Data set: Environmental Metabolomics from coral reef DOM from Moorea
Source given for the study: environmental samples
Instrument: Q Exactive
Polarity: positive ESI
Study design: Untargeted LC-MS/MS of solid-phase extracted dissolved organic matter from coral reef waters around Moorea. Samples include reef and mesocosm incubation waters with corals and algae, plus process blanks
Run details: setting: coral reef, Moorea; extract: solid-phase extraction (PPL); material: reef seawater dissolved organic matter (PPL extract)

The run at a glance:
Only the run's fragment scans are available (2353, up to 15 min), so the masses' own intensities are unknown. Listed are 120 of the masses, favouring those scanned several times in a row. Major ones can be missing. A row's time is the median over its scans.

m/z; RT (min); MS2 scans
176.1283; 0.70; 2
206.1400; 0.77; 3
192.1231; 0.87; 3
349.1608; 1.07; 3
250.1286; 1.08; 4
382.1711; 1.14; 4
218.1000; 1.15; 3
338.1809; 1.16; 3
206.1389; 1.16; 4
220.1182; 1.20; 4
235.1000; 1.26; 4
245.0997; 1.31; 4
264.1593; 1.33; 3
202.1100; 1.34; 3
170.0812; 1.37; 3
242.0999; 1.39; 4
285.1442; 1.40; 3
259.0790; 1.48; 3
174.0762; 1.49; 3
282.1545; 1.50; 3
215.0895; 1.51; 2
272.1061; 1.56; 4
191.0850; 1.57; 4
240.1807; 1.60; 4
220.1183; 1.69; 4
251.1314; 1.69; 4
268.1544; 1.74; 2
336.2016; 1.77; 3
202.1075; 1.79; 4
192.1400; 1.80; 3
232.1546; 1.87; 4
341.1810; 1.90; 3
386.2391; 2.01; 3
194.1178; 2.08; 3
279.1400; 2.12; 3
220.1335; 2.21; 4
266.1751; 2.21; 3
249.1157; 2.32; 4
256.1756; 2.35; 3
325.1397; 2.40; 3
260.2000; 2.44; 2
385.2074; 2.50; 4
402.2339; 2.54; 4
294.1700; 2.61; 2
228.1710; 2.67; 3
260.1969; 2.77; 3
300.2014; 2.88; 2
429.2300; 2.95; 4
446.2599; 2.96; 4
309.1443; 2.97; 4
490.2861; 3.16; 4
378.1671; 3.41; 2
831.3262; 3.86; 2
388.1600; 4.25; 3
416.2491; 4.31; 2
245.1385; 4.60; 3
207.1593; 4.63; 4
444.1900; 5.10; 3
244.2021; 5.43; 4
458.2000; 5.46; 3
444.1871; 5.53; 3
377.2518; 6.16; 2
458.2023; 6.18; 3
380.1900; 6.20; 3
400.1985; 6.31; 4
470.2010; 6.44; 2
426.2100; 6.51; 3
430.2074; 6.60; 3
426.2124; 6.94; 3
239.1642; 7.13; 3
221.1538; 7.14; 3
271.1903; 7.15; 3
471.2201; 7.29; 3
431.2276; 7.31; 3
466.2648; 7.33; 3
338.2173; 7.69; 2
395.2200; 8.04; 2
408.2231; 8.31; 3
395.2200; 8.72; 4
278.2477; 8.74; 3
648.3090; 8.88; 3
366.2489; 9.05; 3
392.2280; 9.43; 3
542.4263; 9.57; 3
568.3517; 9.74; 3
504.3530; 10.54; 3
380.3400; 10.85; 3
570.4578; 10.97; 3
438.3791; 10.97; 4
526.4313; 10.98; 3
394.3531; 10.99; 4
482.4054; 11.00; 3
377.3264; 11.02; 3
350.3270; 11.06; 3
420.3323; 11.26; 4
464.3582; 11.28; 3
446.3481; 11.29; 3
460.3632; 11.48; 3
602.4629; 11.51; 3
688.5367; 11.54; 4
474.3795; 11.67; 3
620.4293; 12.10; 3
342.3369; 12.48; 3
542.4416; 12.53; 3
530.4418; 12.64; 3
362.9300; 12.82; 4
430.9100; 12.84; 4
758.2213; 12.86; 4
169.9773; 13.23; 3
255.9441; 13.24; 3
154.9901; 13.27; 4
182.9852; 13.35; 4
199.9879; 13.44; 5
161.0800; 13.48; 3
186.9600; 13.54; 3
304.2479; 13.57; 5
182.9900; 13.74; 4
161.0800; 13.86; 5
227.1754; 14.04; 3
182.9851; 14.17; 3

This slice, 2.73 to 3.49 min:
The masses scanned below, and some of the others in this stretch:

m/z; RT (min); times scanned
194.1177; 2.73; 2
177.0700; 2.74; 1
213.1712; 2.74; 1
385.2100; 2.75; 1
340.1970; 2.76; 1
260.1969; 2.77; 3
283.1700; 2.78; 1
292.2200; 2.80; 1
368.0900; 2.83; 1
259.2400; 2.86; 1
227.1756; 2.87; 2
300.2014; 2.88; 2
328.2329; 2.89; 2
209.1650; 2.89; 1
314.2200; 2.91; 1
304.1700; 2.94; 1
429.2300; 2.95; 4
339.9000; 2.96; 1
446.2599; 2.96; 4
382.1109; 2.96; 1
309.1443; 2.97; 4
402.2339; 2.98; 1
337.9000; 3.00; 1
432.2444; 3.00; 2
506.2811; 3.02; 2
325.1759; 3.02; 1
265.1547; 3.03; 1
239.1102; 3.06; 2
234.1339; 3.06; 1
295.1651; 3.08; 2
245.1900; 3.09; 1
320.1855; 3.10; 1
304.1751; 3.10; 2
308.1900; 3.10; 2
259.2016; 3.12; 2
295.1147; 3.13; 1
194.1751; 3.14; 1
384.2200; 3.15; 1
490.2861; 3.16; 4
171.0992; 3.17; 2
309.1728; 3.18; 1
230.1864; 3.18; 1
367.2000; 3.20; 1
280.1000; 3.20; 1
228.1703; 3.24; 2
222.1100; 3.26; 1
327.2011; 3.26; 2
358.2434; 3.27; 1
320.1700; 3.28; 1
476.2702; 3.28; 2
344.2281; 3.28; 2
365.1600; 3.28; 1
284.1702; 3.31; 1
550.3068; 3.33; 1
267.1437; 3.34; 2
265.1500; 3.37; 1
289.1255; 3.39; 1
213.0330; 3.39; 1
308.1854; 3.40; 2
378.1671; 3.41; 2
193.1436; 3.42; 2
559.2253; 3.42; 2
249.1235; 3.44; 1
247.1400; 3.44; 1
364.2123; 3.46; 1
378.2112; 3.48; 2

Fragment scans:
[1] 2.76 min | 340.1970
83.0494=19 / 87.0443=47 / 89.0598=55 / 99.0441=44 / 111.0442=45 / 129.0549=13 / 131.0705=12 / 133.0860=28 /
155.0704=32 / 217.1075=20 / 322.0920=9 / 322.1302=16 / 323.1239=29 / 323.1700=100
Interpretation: Ion C14H30NO8+, likely [M+NH4]+ of C14H26O8; structure open.
Annotated peaks: 83.0494 C5H7O+; 87.0443 C4H7O2+; 89.0598 C4H9O2+; 99.0441 C5H7O2+; 111.0442 C6H7O2+; 129.0549 C6H9O3+; 131.0705 C6H11O3+; 133.0860 C6H13O3+; 155.0704 C8H11O3+; 323.1700 C14H27O8+ (loss of NH3)

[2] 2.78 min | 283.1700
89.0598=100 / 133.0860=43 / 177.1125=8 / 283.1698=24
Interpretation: Low-mass fragments fit 133.0860 C6H13O3+, 89.0598 C4H9O2+. Possible markers: 133.0860 (polyethylene glycol unit), 89.0598 (polyethylene glycol unit). Formula: undetermined. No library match.

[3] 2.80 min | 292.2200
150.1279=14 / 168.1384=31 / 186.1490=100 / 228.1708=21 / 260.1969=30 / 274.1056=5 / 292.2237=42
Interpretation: Formula: undetermined. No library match.

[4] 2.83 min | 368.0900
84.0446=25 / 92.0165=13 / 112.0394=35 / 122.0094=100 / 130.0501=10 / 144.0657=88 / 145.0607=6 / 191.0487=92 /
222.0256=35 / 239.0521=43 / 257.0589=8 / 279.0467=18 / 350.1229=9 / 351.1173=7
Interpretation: Low-mass fragments fit 145.0607 C5H9N2O3+, 144.0657 C6H10NO3+, 130.0501 C5H8NO3+, 112.0394 C5H6NO2+, 84.0446 C4H6NO+. Possible markers: 84.0446 (glutamate or glutamine fragment). Formula: undetermined. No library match.

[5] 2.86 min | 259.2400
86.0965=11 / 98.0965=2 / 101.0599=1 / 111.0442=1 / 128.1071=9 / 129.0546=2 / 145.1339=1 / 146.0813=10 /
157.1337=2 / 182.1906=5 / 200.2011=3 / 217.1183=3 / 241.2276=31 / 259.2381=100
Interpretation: Low-mass fragments fit 157.1337 C8H17N2O+, 128.1071 C7H14NO+, 98.0965 C6H12N+, 86.0965 C5H12N+. Possible markers: 86.0965 (leucine or isoleucine immonium). Formula: undetermined. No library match.

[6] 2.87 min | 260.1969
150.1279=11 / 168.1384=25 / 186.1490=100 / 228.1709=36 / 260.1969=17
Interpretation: Ion formula probably C12H26N3O3+.
Annotated peaks: 150.1279 C10H16N+; 168.1384 C10H18NO+ (loss of C2H8N2O2); 186.1490 C10H20NO2+ (loss of C2H6N2O); 228.1709 C11H22N3O2+ (loss of CH4O); 260.1969 C12H26N3O3+ precursor

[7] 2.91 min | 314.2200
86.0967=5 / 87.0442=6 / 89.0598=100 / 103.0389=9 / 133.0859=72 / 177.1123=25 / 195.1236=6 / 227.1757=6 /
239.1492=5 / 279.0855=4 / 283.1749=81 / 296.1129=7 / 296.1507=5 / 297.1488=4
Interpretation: Low-mass fragments fit 103.0389 C4H7O3+, 89.0598 C4H9O2+, 87.0442 C4H7O2+, 86.0967 C5H12N+. Possible markers: 89.0598 (polyethylene glycol unit). Formula: undetermined. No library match.

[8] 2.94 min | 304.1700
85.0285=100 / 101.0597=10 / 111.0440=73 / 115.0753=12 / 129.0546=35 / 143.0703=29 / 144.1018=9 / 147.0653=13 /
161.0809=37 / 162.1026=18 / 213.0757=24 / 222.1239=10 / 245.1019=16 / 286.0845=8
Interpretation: Low-mass fragments fit 144.1018 C7H14NO2+, 143.0703 C7H11O3+, 129.0546 C6H9O3+, 115.0753 C6H11O2+, 111.0440 C6H7O2+, 101.0597 C5H9O2+, 85.0285 C4H5O2+. Formula: undetermined. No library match.

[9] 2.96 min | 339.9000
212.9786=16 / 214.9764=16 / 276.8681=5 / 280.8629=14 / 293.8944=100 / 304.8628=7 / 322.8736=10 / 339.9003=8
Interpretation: Likely inorganic or metal-containing ion.

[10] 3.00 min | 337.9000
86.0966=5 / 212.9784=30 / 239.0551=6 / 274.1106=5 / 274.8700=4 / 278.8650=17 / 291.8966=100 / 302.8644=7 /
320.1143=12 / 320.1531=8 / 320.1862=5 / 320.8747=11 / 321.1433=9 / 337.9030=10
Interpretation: Tentatively 3,5-Dibromo-L-tyrosine, NC(Cc1cc(Br)c(O)c(Br)c1)C(=O)O or a related isomer (C9H9Br2NO3, [M+H]+).
Annotated peaks: 212.9784 C8H8BrNO+•; 274.8700 C8H5Br2O+ (loss of CH5NO2); 278.8650 C7H5Br2O2+ (loss of C2H5NO); 291.8966 C8H8Br2NO+ (loss of CH2O2); 302.8644 C9H5Br2O2+ (loss of H2O + NH3); 337.9030 C9H10Br2NO3+ precursor

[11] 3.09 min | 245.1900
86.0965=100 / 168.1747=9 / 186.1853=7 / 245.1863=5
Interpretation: Low-mass fragments fit 168.1747 C11H22N+. Formula: undetermined. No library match.

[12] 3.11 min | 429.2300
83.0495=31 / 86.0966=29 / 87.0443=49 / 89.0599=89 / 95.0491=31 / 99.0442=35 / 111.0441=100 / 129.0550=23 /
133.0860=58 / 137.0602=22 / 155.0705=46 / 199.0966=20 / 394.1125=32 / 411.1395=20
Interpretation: Low-mass fragments fit 155.0705 C8H11O3+, 137.0602 C8H9O2+, 133.0860 C6H13O3+, 129.0550 C6H9O3+, 111.0441 C6H7O2+, 99.0442 C5H7O2+, 95.0491 C6H7O+, 89.0599 C4H9O2+, 87.0443 C4H7O2+, 86.0966 C5H12N+, 83.0495 C5H7O+. Possible markers: 133.0860 (polyethylene glycol unit), 89.0599 (polyethylene glycol unit), 86.0966 (leucine or isoleucine immonium). Formula: undetermined. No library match.

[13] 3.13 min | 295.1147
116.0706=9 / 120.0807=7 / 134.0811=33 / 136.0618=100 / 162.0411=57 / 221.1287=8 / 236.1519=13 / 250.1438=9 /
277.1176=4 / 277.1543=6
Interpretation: Ion C11H15N6O4+, likely [M+H]+ of C11H14N6O4; structure open.
Candidates for C11H14N6O4 [M+H]+, with the chance of each: NC(=O)Nc1ncnc2c1ncn2C1CC(O)C(CO)O1, p=0.09; O=C(Nc1ncnc2nc[nH]c12)NC1COC(CO)C1O (in silico), p=0.03; something else, p=0.88
Annotated peaks: 116.0706 C5H10NO2+; 120.0807 C8H10N+; 134.0811 C5H12NO3+; 136.0618 C5H6N5+; 162.0411 C6H4N5O+

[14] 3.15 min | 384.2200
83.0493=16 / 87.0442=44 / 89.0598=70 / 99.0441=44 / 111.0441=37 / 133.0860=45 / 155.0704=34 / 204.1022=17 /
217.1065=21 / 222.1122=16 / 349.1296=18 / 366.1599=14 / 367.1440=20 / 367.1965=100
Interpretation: Low-mass fragments fit 155.0704 C8H11O3+, 133.0860 C6H13O3+, 111.0441 C6H7O2+, 99.0441 C5H7O2+, 89.0598 C4H9O2+, 87.0442 C4H7O2+, 83.0493 C5H7O+. Possible markers: 133.0860 (polyethylene glycol unit), 89.0598 (polyethylene glycol unit). Formula: undetermined. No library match.

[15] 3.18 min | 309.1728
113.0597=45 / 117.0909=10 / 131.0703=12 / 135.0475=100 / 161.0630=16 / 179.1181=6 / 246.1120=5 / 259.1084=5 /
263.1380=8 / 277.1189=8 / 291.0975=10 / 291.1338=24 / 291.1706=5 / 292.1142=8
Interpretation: Low-mass fragments fit 131.0703 C6H11O3+, 117.0909 C6H13O2+. Tentative formulas, best first: C14H29O5S+, score 0.08. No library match.

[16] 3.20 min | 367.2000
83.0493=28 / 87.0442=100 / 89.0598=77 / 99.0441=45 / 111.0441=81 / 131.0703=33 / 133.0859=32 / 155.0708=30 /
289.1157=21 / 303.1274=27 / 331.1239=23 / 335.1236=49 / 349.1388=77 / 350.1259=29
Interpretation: Low-mass fragments fit 155.0708 C8H11O3+, 133.0859 C6H13O3+, 131.0703 C6H11O3+, 111.0441 C6H7O2+, 99.0441 C5H7O2+, 89.0598 C4H9O2+, 87.0442 C4H7O2+, 83.0493 C5H7O+. Possible markers: 133.0859 (polyethylene glycol unit), 89.0598 (polyethylene glycol unit). Formula: undetermined. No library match.

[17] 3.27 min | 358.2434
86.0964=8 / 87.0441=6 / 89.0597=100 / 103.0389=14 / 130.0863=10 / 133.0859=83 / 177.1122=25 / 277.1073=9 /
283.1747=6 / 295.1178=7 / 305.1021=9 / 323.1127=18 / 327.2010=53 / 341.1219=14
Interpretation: Ion C15H36NO8+, likely [M+NH4]+ of C15H32O8; structure open. Class: Organooxygen compounds.
Annotated peaks: 87.0441 C4H7O2+; 89.0597 C4H9O2+; 103.0389 C4H7O3+; 133.0859 C6H13O3+; 177.1122 C8H17O4+; 283.1747 C12H27O7+ (loss of C3H9NO); 327.2010 C14H31O8+ (loss of CH5N)

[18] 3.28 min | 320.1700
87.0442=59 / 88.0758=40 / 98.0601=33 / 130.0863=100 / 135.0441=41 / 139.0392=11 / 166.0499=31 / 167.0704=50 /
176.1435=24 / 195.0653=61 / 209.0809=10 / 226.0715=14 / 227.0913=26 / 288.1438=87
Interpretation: The ion is C14H26NO7+. A better scan would help confirm this.
Annotated peaks: 87.0442 C4H7O2+; 88.0758 C4H10NO+; 98.0601 C5H8NO+; 130.0863 C6H12NO2+; 135.0441 C8H7O2+; 139.0392 C7H7O3+; 166.0499 C8H8NO3+; 167.0704 C9H11O3+; 176.1435 C12H18N+; 209.0809 C11H13O4+; 227.0913 C11H15O5+; 288.1438 C13H22NO6+ (loss of CH4O)

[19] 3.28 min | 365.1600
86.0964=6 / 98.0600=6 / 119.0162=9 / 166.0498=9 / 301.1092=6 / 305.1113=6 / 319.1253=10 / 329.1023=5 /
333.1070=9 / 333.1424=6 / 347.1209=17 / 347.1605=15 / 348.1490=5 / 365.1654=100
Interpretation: Low-mass fragments fit 98.0600 C5H8NO+, 86.0964 C5H12N+. Possible markers: 86.0964 (leucine or isoleucine immonium). Formula: undetermined. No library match.

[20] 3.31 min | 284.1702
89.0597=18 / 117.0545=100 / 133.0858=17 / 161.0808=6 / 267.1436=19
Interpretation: [M+NH4]+ of C11H22O7; best candidate, uncertain: COC(=O)COCCOCCOCCOCCO. Class: Carboxylic acids and derivatives.
Candidates for C11H22O7 [M+NH4]+, with the chance of each: COC(=O)COCCOCCOCCOCCO, p=0.69; something else, p=0.31
Annotated peaks: 89.0597 C4H9O2+; 117.0545 C5H9O3+; 133.0858 C6H13O3+; 267.1436 C11H23O7+ (loss of NH3)

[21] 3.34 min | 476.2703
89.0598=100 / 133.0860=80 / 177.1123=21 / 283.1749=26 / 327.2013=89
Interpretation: Ion C19H42NO12+, likely [M+NH4]+ of C19H38O12; structure open.
Candidates for C19H38O12 [M+NH4]+, with the chance of each: OCCOCCOCCOCCOCCOCCOCCOC1OCC(O)C(O)C1O (in silico), p=0.14; OCCOCCOCCOCCOCCOCCOCCOC1OC(CO)C(O)C1O (in silico), p=0.03; something else, p=0.83
Annotated peaks: 89.0598 C4H9O2+; 133.0860 C6H13O3+; 177.1123 C8H17O4+; 283.1749 C12H27O7+; 327.2013 C14H31O8+

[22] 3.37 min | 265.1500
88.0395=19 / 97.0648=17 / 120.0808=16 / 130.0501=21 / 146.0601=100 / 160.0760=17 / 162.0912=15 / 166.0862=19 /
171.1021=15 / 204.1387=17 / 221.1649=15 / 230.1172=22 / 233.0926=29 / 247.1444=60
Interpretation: Low-mass fragments fit 130.0501 C5H8NO3+, 120.0808 C8H10N+, 88.0395 C3H6NO2+. Possible markers: 120.0808 (phenylalanine immonium). Formula: undetermined. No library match.

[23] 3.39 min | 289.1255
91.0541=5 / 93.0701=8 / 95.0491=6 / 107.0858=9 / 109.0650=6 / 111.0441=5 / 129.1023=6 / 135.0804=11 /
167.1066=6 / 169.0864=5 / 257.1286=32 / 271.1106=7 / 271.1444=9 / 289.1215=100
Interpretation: Comes out with scan 20, and together they fit one molecule, C11H22O7, as [M+NH4]+ there and [M+Na]+ here. From this scan alone: Low-mass fragments fit 135.0804 C9H11O+, 129.1023 C6H13N2O+, 111.0441 C6H7O2+, 109.0650 C7H9O+, 107.0858 C8H11+, 95.0491 C6H7O+, 93.0701 C7H9+, 91.0541 C7H7+. Possible markers: 91.0541 (benzyl or tropylium). Formula: undetermined. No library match.

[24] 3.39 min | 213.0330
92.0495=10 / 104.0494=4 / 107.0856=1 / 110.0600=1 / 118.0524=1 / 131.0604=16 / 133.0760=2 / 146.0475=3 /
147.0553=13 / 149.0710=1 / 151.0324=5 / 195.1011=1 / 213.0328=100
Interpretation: Ion C8H9N2O3S+, likely [M+H]+ of C8H8N2O3S; structure open.
Candidates for C8H8N2O3S [M+H]+, with the chance of each: 1-methylbenzimidazole-2-sulfonic acid, Cn1c(S(=O)(=O)O)nc2ccccc21, p=0.07; 6-methyl-1H-benzimidazole-2-sulfonic acid, Cc1ccc2nc(S(=O)(=O)O)[nH]c2c1, p=0.06; something else, p=0.87
Annotated peaks: 92.0495 C6H6N+; 104.0494 C7H6N+; 110.0600 C6H8NO+; 131.0604 C8H7N2+ (loss of H2O3S); 133.0760 C8H9N2+ (loss of SO3); 146.0475 C8H6N2O+•; 147.0553 C8H7N2O+ (loss of H2O2S); 149.0710 C8H9N2O+ (loss of O2S); 151.0324 C7H7N2S+ (loss of CH2O3); 213.0328 C8H9N2O3S+ precursor

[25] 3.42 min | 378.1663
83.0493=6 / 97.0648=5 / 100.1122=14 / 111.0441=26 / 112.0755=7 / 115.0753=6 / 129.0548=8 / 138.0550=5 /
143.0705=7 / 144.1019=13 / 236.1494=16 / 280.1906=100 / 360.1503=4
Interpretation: Ion formula probably C18H24N3O6+. This ion alone may not settle the call.

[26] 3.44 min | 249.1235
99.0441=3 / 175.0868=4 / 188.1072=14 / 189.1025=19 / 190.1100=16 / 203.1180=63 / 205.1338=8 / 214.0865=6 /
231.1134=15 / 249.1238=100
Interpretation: Ion C13H17N2O3+, likely [M+H]+ of C13H16N2O3; structure open.
Annotated peaks: 99.0441 C5H7O2+; 175.0868 C10H11N2O+ (loss of C3H6O2); 188.1072 C12H14NO+ (loss of CH3NO2); 189.1025 C11H13N2O+ (loss of C2H4O2); 190.1100 C11H14N2O+•; 203.1180 C12H15N2O+ (loss of CH2O2); 205.1338 C12H17N2O+ (loss of CO2); 214.0865 C13H12NO2+ (loss of H2O + NH3); 231.1134 C13H15N2O2+ (loss of H2O); 249.1238 C13H17N2O3+ precursor

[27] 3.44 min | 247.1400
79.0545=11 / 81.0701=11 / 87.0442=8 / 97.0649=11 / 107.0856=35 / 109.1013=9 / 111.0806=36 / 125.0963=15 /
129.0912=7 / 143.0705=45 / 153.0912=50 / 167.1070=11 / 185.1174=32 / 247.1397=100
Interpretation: Low-mass fragments fit 153.0912 C9H13O2+, 129.0912 C7H13O2+, 125.0963 C8H13O+, 111.0806 C7H11O+, 109.1013 C8H13+, 107.0856 C8H11+, 97.0649 C6H9O+, 87.0442 C4H7O2+, 81.0701 C6H9+, 79.0545 C6H7+. Tentative formulas, best first: C9H19N4O4+, score 0.26. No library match.

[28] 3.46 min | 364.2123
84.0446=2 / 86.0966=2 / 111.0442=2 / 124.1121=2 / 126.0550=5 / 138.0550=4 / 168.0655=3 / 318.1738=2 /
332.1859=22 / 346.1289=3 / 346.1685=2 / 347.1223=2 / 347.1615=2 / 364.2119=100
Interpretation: Ion C20H30NO5+, likely [M+H]+ of C20H29NO5; structure open. A better scan would help confirm this.
Annotated peaks: 84.0446 C4H6NO+; 86.0966 C5H12N+; 111.0442 C6H7O2+; 124.1121 C8H14N+; 126.0550 C6H8NO2+; 138.0550 C7H8NO2+; 168.0655 C8H10NO3+; 332.1859 C19H26NO4+ (loss of CH4O); 364.2119 C20H30NO5+ precursor

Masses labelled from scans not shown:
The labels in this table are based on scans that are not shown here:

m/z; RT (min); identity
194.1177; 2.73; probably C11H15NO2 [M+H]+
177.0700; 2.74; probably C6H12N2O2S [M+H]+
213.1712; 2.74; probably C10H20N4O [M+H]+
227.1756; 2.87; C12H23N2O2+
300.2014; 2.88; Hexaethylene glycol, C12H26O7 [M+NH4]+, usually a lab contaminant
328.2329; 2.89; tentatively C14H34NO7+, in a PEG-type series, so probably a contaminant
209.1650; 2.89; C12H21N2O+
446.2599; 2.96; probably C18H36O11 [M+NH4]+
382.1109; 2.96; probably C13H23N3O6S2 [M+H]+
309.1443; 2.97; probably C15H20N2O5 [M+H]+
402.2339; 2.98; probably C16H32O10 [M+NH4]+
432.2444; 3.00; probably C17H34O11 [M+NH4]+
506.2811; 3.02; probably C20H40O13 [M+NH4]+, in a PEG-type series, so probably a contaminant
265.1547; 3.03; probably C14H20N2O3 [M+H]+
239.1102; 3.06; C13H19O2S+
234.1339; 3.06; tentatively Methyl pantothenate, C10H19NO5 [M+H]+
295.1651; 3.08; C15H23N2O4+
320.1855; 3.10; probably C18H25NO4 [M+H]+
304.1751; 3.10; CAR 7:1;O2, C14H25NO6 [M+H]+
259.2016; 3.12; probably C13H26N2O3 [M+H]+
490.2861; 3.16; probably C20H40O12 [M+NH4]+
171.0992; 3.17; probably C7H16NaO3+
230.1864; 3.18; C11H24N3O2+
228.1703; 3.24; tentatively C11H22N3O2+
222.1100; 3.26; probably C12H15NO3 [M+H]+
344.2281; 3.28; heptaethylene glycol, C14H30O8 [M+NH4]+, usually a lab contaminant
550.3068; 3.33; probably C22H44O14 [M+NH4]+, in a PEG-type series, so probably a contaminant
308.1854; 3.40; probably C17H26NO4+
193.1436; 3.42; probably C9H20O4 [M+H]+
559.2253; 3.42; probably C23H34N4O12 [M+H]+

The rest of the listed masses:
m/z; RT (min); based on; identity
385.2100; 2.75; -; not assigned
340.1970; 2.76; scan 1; probably C14H26O8 [M+NH4]+
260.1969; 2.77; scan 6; tentatively C12H26N3O3+
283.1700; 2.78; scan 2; not assigned
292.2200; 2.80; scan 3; not assigned
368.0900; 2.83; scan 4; not assigned
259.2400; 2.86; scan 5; not assigned
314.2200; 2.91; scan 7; not assigned
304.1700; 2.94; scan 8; not assigned
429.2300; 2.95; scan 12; not assigned
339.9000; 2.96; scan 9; probably an inorganic or metal-containing ion
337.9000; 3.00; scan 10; tentatively 3,5-Dibromo-L-tyrosine or an isomer, C9H9Br2NO3 [M+H]+
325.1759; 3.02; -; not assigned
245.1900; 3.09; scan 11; not assigned
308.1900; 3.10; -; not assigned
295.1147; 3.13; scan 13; probably C11H14N6O4 [M+H]+
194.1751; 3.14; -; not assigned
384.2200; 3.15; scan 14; not assigned
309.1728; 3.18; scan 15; not assigned
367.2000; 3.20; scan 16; not assigned
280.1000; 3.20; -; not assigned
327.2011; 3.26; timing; probably [M+H]+ of the molecule that gives 344.2281 (heptaethylene glycol), usually a lab contaminant
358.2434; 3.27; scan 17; probably C15H32O8 [M+NH4]+
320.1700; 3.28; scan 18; probably C14H26NO7+
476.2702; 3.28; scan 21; probably C19H38O12 [M+NH4]+
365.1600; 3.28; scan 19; not assigned
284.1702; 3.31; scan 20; tentatively COC(=O)COCCOCCOCCOCCO, C11H22O7 [M+NH4]+, usually a lab contaminant
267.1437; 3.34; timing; probably [M+H]+ of the molecule that gives 284.1702 (tentatively COC(=O)COCCOCCOCCOCCO), usually a lab contaminant
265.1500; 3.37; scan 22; not assigned
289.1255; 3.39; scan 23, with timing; probably [M+Na]+ of the molecule that gives 284.1702 (tentatively COC(=O)COCCOCCOCCOCCO), usually a lab contaminant
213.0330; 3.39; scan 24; probably C8H8N2O3S [M+H]+
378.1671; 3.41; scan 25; tentatively C18H24N3O6+
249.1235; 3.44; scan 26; probably C13H16N2O3 [M+H]+
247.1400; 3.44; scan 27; not assigned
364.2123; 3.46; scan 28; probably C20H29NO5 [M+H]+
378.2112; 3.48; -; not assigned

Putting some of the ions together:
- At 3.28 min, 2 masses probably come from one molecule, heptaethylene glycol (C14H30O8), usually a lab contaminant: 344.2281 [M+NH4]+ and 327.2011 [M+H]+.
- At 3.31 min, 3 masses probably come from one molecule, tentatively COC(=O)COCCOCCOCCOCCO (C11H22O7), usually a lab contaminant: 284.1702 [M+NH4]+, 267.1437 [M+H]+ and 289.1255 [M+Na]+.